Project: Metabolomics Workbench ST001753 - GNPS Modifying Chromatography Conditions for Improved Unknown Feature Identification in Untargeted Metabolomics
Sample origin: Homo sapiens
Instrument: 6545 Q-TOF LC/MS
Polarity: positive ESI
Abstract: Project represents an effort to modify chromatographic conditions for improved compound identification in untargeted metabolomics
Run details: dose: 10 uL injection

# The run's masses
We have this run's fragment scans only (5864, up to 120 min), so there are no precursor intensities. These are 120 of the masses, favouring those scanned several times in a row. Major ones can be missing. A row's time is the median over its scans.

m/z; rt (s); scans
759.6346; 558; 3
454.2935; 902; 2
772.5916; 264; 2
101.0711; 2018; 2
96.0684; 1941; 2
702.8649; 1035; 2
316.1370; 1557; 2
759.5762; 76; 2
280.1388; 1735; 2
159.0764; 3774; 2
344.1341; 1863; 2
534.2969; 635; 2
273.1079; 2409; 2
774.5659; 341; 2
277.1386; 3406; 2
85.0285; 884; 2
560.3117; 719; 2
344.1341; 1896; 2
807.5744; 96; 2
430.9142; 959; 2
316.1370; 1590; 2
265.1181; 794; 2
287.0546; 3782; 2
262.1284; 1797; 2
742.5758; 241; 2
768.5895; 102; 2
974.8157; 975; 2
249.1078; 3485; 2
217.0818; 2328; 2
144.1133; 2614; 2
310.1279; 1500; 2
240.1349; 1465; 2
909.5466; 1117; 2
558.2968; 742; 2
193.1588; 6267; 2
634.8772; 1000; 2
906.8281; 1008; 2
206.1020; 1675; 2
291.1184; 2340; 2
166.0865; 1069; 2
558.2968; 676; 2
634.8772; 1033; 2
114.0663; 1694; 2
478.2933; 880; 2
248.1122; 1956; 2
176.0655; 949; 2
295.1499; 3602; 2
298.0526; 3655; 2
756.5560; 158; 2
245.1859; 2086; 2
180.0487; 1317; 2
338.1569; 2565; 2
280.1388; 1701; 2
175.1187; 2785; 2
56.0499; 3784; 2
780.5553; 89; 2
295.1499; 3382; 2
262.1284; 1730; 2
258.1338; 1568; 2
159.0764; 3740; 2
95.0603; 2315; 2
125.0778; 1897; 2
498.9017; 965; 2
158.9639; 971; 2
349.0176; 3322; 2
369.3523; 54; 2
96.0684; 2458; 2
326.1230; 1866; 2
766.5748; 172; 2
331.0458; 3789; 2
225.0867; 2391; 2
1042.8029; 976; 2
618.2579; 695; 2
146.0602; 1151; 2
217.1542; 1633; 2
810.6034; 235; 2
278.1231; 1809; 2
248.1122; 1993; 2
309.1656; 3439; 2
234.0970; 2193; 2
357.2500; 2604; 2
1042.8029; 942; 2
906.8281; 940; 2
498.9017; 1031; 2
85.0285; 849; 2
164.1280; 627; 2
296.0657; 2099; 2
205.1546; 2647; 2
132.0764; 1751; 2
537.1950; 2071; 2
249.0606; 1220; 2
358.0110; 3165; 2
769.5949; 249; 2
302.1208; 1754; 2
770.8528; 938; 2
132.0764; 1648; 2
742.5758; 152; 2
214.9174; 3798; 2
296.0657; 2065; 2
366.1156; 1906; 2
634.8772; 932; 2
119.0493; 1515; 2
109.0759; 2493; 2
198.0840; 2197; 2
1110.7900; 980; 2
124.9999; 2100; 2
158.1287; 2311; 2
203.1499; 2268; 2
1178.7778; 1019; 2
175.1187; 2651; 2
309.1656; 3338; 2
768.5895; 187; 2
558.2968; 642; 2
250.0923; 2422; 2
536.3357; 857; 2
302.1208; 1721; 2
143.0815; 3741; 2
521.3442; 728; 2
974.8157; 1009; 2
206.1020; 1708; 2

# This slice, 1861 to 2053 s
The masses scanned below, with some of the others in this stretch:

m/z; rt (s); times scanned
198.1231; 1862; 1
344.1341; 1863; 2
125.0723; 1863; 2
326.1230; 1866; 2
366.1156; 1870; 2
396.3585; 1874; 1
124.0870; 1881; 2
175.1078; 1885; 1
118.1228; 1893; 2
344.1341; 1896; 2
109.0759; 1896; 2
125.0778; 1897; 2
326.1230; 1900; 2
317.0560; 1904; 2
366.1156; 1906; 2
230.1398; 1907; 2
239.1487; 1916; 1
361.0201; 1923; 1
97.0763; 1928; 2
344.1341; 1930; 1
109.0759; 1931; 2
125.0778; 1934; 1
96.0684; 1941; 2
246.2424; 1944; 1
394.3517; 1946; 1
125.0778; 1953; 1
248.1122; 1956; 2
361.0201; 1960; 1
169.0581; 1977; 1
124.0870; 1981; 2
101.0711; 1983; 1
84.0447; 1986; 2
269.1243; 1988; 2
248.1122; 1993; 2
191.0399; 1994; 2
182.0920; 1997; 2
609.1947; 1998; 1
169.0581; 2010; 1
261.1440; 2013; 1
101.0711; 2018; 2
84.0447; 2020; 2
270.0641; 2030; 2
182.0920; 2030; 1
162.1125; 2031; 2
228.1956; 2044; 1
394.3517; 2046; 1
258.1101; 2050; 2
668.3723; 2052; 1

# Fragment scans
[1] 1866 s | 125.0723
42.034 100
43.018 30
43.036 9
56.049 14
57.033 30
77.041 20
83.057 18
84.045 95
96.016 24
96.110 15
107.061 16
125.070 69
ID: The ion is C6H9N2O+.
Peak assignments: m/z 42.034 C2H4N+ (C4H5NO lost); m/z 43.018 C2H3O+ (C4H6N2 lost); m/z 56.049 C3H6N+ (C3H3NO lost); m/z 57.033 C3H5O+ (C3H4N2 lost); m/z 84.045 C4H6NO+ (C2H3N lost); m/z 107.061 C6H7N2+ (H2O lost); m/z 125.070 C6H9N2O+ (precursor)

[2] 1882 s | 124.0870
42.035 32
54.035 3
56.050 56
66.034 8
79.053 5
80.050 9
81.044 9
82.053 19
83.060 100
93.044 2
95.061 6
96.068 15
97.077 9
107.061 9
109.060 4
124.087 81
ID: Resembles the [M+H]+ spectrum of 2,3,5-Trimethylpyrazine (Cc1cnc(C)c(C)n1, m/z 123.0917); the precursor differs by +N -CH. So [M+H]+ of C6H9N3. The scaffold is a hypothesis.
Peak assignments: m/z 42.035 C2H4N+ (C4H6N2 lost); m/z 56.050 C3H6N+ (C3H4N2 lost); m/z 66.034 C4H4N+ (C2H6N2 lost); m/z 80.050 C5H6N+ (CH4N2 lost); m/z 81.044 C4H5N2+ (C2H5N lost); m/z 83.060 C4H7N2+ (C2H3N lost); m/z 95.061 C5H7N2+ (CH3N lost); m/z 124.087 C6H10N3+ (precursor)

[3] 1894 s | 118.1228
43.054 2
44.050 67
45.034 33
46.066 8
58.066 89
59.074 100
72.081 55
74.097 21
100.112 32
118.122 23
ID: [M+H]+ of C6H15NO, probably N,N-Diethylethanolamine, CCN(CC)CCO. Class: Organonitrogen compounds.
Peak assignments: m/z 44.050 C2H6N+ (C4H10O lost); m/z 45.034 C2H5O+ (C4H11N lost); m/z 46.066 C2H8N+ (C4H8O lost); m/z 58.066 C3H8N+ (C3H8O lost); m/z 72.081 C4H10N+ (C2H6O lost); m/z 74.097 C4H12N+ (C2H4O lost); m/z 100.112 C6H14N+ (H2O lost); m/z 118.122 C6H16NO+ (precursor)
Ranked candidates for C6H15NO [M+H]+: N,N-Diethylethanolamine, CCN(CC)CCO (0.80); none of these (0.20)

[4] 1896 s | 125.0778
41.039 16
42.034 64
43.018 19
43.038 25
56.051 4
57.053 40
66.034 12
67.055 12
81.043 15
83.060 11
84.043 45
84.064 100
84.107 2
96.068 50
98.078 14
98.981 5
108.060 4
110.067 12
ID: No formula scored well. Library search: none.

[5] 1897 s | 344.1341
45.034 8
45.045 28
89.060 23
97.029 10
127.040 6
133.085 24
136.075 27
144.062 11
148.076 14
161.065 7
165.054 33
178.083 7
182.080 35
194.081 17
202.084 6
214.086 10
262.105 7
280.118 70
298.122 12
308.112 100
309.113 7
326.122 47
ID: Ion C15H22NO8+, likely [M+H]+ of C15H21NO8; structure open. Class: Carboxylic acids and derivatives.
Peak assignments: m/z 45.034 C2H5O+; m/z 89.060 C4H9O2+; m/z 97.029 C5H5O2+; m/z 127.040 C6H7O3+; m/z 133.085 C6H13O3+; m/z 136.075 C8H10NO+; m/z 148.076 C9H10NO+; m/z 165.054 C9H9O3+; m/z 194.081 C10H12NO3+; m/z 214.086 C13H12NO2+; m/z 280.118 C14H18NO5+ (CH2O2 + H2O lost); m/z 308.112 C15H18NO6+ (2 H2O lost); m/z 326.122 C15H20NO7+ (H2O lost)
Ranked candidates for C15H21NO8 [M+H]+: N-(1-deoxy-fructopyranos-1-yl)-tyrosine betaine, O=C(O)C(Cc1ccc(O)cc1)NCC1(O)OCC(O)C(O)C1O (0.15); N-Fructosyl tyrosine, O=C(O)C(Cc1ccc(O)cc1)NCC1(O)OC(CO)C(O)C1O (0.11); O=C(O)C(Cc1ccc(O)cc1)NCC(=O)C(O)C(O)C(O)CO (0.03); none of these (0.71)

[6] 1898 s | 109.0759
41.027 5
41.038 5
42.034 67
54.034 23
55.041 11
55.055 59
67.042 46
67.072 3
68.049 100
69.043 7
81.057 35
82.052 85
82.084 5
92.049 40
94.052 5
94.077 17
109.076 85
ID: The ion is C6H9N2+.
Peak assignments: m/z 41.038 C3H5+ (C3H4N2 lost); m/z 42.034 C2H4N+ (C4H5N lost); m/z 54.034 C3H4N+ (C3H5N lost); m/z 55.055 C4H7+ (C2H2N2 lost); m/z 68.049 C4H6N+ (C2H3N lost); m/z 92.049 C6H6N+ (NH3 lost); m/z 109.076 C6H9N2+ (precursor)

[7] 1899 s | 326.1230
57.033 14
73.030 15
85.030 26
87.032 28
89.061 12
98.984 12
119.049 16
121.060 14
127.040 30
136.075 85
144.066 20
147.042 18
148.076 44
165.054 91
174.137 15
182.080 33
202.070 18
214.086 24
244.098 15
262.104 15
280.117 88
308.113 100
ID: Elutes with scan 5, and together they fit one molecule, C15H21NO8, as [M+H]+ there and [M+H-H2O]+ here. [M+H-H2O]+ of C15H21NO8; a weak lead is N-Fructosyl tyrosine, O=C(O)C(Cc1ccc(O)cc1)NCC1(O)OC(CO)C(O)C1O or something close to it. Class: Carboxylic acids and derivatives.
Peak assignments: m/z 57.033 C3H5O+; m/z 89.061 C4H9O2+; m/z 119.049 C8H7O+; m/z 136.075 C8H10NO+; m/z 144.066 C6H10NO3+; m/z 148.076 C9H10NO+; m/z 165.054 C9H9O3+; m/z 214.086 C13H12NO2+; m/z 244.098 C14H14NO3+; m/z 280.117 C14H18NO5+ (CH2O2 lost); m/z 308.113 C15H18NO6+ (H2O lost)
Ranked candidates for C15H21NO8 [M+H-H2O]+: N-Fructosyl tyrosine, O=C(O)C(Cc1ccc(O)cc1)NCC1(O)OC(CO)C(O)C1O (0.24); N-(1-deoxy-fructopyranos-1-yl)-tyrosine betaine, O=C(O)C(Cc1ccc(O)cc1)NCC1(O)OCC(O)C(O)C1O (0.12); O=C(O)C(Cc1ccc(O)cc1)NCC(=O)C(O)C(O)C(O)CO (0.08); O=C(O)C(Cc1ccc(O)cc1)NC1(CO)OC(CO)C(O)C1O (0.07); none of these (0.49)

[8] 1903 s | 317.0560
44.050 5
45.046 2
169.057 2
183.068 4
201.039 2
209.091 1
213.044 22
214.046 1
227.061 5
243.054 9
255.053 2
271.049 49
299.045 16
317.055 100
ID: Precursor loses H2O to 299.045, CH2O2 to 271.049. Small ions: 44.050 C2H6N+. Candidate ion formulas, none certain: C10H13N4O6S+ 0.35. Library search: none.

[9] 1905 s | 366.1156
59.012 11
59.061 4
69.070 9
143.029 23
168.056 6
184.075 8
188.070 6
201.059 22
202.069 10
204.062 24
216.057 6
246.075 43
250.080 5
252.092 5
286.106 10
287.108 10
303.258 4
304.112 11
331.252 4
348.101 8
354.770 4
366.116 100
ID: Best ion formula, uncertain: C15H21NNaO8+.
Peak assignments: m/z 59.012 C2H3O2+; m/z 69.070 C5H9+; m/z 168.056 C12H8O+•; m/z 184.075 C12H10NO+; m/z 188.070 C11H10NO2+; m/z 202.069 C6H13NNaO5+; m/z 204.062 C9H11NNaO3+; m/z 250.080 C11H15NaO5+•; m/z 286.106 C14H17NNaO4+ (CH4O4 lost); m/z 366.116 C15H21NNaO8+ (precursor)

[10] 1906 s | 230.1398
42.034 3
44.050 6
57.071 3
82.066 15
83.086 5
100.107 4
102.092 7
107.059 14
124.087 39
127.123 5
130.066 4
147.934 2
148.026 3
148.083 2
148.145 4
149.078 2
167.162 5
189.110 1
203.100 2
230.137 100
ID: Small ions: 148.145 C6H18N3O+, 82.066 C5H8N+, 44.050 C2H6N+, 42.034 C2H4N+. No formula scored well. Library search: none.

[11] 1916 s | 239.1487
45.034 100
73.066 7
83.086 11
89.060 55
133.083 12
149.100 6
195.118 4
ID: Likely pentaethylene glycol, OCCOCCOCCOCCOCCO or a close isomer (C10H22O6, [M+H]+). Class: Organooxygen compounds.
Peak assignments: m/z 45.034 C2H5O+; m/z 83.086 C6H11+; m/z 89.060 C4H9O2+
Ranked candidates for C10H22O6 [M+H]+: pentaethylene glycol, OCCOCCOCCOCCOCCO (0.38); none of these (0.62)

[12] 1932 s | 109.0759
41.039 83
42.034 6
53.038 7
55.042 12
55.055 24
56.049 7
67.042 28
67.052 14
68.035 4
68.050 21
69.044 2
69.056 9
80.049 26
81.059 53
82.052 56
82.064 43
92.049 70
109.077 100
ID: The ion is C6H9N2+.
Peak assignments: m/z 41.039 C3H5+ (C3H4N2 lost); m/z 42.034 C2H4N+ (C4H5N lost); m/z 53.038 C4H5+ (C2H4N2 lost); m/z 55.055 C4H7+ (C2H2N2 lost); m/z 56.049 C3H6N+ (C3H3N lost); m/z 68.050 C4H6N+ (C2H3N lost); m/z 80.049 C5H6N+ (CH3N lost); m/z 82.064 C5H8N+ (HCN lost); m/z 92.049 C6H6N+ (NH3 lost); m/z 109.077 C6H9N2+ (precursor)

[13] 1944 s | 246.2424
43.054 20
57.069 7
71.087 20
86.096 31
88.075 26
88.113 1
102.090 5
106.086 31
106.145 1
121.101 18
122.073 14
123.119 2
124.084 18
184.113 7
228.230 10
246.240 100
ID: Candidate ion formulas, none certain: C14H32NO2+ 0.87. Top candidate: [M+H]+ of C14H31NO2. Assuming C14H32NO2+: peaks explained: 121.101 C9H13+, 106.086 C4H12NO2+, 88.075 C4H10NO+, 86.096 C5H12N+, 57.069 C4H9+, 43.054 C3H7+. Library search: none.

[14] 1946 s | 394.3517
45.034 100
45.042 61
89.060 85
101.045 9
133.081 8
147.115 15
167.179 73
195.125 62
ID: Small ions: 167.179 C12H23+, 89.060 C4H9O2+, 45.034 C2H5O+. Possible markers: 89.060 (polyethylene glycol unit). No formula scored well. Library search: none.

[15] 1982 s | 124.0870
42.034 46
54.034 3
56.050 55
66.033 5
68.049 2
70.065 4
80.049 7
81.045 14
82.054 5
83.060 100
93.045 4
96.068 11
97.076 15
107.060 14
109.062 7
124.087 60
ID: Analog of 2,3,5-Trimethylpyrazine (Cc1cnc(C)c(C)n1); mass difference +0.9952, +N -CH. So [M+H]+ of C6H9N3. The formula is firmer than the structure.
Peak assignments: m/z 42.034 C2H4N+ (C4H6N2 lost); m/z 54.034 C3H4N+ (C3H6N2 lost); m/z 56.050 C3H6N+ (C3H4N2 lost); m/z 66.033 C4H4N+ (C2H6N2 lost); m/z 80.049 C5H6N+ (CH4N2 lost); m/z 81.045 C4H5N2+ (C2H5N lost); m/z 83.060 C4H7N2+ (C2H3N lost); m/z 97.076 C5H9N2+ (HCN lost); m/z 107.060 C6H7N2+ (NH3 lost); m/z 124.087 C6H10N3+ (precursor)

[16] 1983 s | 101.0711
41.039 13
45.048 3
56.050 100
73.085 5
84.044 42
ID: The ion is C4H9N2O+.
Peak assignments: m/z 41.039 C3H5+ (CH4N2O lost); m/z 56.050 C3H6N+ (CH3NO lost); m/z 84.044 C4H6NO+ (NH3 lost)

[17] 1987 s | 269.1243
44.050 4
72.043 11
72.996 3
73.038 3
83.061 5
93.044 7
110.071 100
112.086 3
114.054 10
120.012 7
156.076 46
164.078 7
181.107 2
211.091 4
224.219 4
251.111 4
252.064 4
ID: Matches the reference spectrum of N-Acetyl-L-carnosine. Formula C11H16N4O4, ion [M+H]+, structure CC(=O)NCCC(=O)NC(Cc1cnc[nH]1)C(=O)O.
Peak assignments: m/z 93.044 C5H5N2+; m/z 110.071 C5H8N3+ histidine immonium; m/z 156.076 C6H10N3O2+

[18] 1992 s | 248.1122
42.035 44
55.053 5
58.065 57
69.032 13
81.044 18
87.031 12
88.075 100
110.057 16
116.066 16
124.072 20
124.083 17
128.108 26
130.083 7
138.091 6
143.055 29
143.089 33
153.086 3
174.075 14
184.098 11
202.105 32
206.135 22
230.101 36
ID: The ion is C10H18NO6+. A better scan would help confirm this.

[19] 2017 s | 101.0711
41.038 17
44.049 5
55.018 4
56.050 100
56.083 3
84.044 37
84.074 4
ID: The ion is C4H9N2O+.
Peak assignments: m/z 41.038 C3H5+ (CH4N2O lost); m/z 44.049 C2H6N+ (C2H3NO lost); m/z 56.050 C3H6N+ (CH3NO lost); m/z 84.044 C4H6NO+ (NH3 lost)

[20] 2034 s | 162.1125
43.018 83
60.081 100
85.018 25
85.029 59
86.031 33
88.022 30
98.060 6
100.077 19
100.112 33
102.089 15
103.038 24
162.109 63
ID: Precursor loses C3H9N to 103.038. Candidate ion formulas, none certain: C7H16NO3+ 0.74. Assuming C7H16NO3+: assigned product ions: 100.112 C6H14N+, 100.077 C5H10NO+, 98.060 C5H8NO+, 85.029 C4H5O2+, 60.081 C3H10N+, 43.018 C2H3O+. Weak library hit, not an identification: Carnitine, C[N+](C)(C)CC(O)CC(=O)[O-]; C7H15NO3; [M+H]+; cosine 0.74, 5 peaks.

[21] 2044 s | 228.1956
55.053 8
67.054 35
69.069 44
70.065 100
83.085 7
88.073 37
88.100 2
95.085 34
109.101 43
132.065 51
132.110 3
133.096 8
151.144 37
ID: The ion is C13H26NO2+.
Peak assignments: m/z 55.053 C4H7+; m/z 67.054 C5H7+; m/z 69.069 C5H9+; m/z 70.065 C4H8N+; m/z 83.085 C6H11+; m/z 95.085 C7H11+; m/z 109.101 C8H13+

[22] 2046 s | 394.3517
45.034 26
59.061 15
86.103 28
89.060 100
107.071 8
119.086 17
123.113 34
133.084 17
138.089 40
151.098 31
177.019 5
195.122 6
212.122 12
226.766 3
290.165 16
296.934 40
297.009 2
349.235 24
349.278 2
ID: The ion is C21H48NO5+. A better scan would help confirm this. Some main peaks are unassigned, so the spectrum may be mixed.

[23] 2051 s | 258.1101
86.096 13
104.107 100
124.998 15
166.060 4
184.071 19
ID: Level 2: Glycero-3-phosphocholine | C8H20NO6P | [M+H]+ | C[N+](C)(C)CCOP(=O)([O-])OCC(O)CO.
Peak assignments: m/z 86.096 C5H12N+; m/z 104.107 C5H14NO+

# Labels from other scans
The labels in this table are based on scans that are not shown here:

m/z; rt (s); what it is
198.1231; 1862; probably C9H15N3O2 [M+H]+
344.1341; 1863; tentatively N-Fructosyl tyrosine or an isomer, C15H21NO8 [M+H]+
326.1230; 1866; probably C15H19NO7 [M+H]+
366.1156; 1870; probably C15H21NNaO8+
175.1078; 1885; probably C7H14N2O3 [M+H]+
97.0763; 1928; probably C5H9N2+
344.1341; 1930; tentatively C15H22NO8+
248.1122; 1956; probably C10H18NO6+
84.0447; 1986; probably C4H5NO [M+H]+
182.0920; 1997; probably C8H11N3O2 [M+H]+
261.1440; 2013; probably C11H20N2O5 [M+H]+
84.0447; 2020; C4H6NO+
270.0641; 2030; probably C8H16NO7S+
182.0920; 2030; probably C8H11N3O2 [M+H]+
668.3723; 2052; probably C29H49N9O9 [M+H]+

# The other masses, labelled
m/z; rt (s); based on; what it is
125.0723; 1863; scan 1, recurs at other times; C6H9N2O+ (perhaps background, or a peak's tail)
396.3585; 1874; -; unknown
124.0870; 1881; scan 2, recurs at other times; probably C6H9N3 [M+H]+ (perhaps background, or a peak's tail)
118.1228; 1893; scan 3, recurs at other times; likely N,N-Diethylethanolamine, C6H15NO [M+H]+, usually a lab contaminant (perhaps background, or a peak's tail)
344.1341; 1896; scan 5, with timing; probably [M+H]+ of the molecule that gives 326.1230 (tentatively N-Fructosyl tyrosine or an isomer)
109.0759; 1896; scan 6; C6H9N2+
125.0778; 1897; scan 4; unknown
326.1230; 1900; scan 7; tentatively N-Fructosyl tyrosine or an isomer, C15H21NO8 [M+H-H2O]+
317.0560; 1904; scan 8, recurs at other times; unknown (perhaps background, or a peak's tail)
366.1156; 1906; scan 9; tentatively C15H21NNaO8+
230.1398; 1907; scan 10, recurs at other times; unknown (perhaps background, or a peak's tail)
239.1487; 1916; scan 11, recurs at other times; likely pentaethylene glycol or an isomer, C10H22O6 [M+H]+, usually a lab contaminant (perhaps background, or a peak's tail)
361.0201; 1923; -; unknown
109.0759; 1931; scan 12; C6H9N2+
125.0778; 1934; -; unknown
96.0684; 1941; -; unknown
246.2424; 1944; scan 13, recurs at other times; unknown (perhaps background, or a peak's tail)
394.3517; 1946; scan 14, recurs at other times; unknown (perhaps background, or a peak's tail)
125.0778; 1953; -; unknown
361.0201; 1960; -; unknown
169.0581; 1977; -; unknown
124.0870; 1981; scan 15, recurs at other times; probably C6H9N3 [M+H]+ (perhaps background, or a peak's tail)
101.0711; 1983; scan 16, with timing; probably [M+NH4]+ of the molecule that gives 84.0447 (C4H5NO)
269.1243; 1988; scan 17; putatively N-Acetyl-L-carnosine, C11H16N4O4 [M+H]+
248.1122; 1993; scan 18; probably C10H18NO6+
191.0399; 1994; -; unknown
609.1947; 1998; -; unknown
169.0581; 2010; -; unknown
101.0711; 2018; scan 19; C4H9N2O+
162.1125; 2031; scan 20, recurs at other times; unknown (perhaps background, or a peak's tail)
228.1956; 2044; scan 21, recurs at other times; C13H26NO2+ (perhaps background, or a peak's tail)
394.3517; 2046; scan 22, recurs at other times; probably C21H48NO5+ (the spectrum may be mixed) (perhaps background, or a peak's tail)
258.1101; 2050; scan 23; putatively Glycero-3-phosphocholine, C8H20NO6P [M+H]+

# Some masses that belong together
- At 1900 s, 2 masses probably come from one molecule, tentatively N-Fructosyl tyrosine or an isomer (C15H21NO8): 326.1230 [M+H-H2O]+ and 344.1341 [M+H]+.
- At 1986 s, 2 masses probably come from one molecule, C4H5NO: 84.0447 [M+H]+ and 101.0711 [M+NH4]+.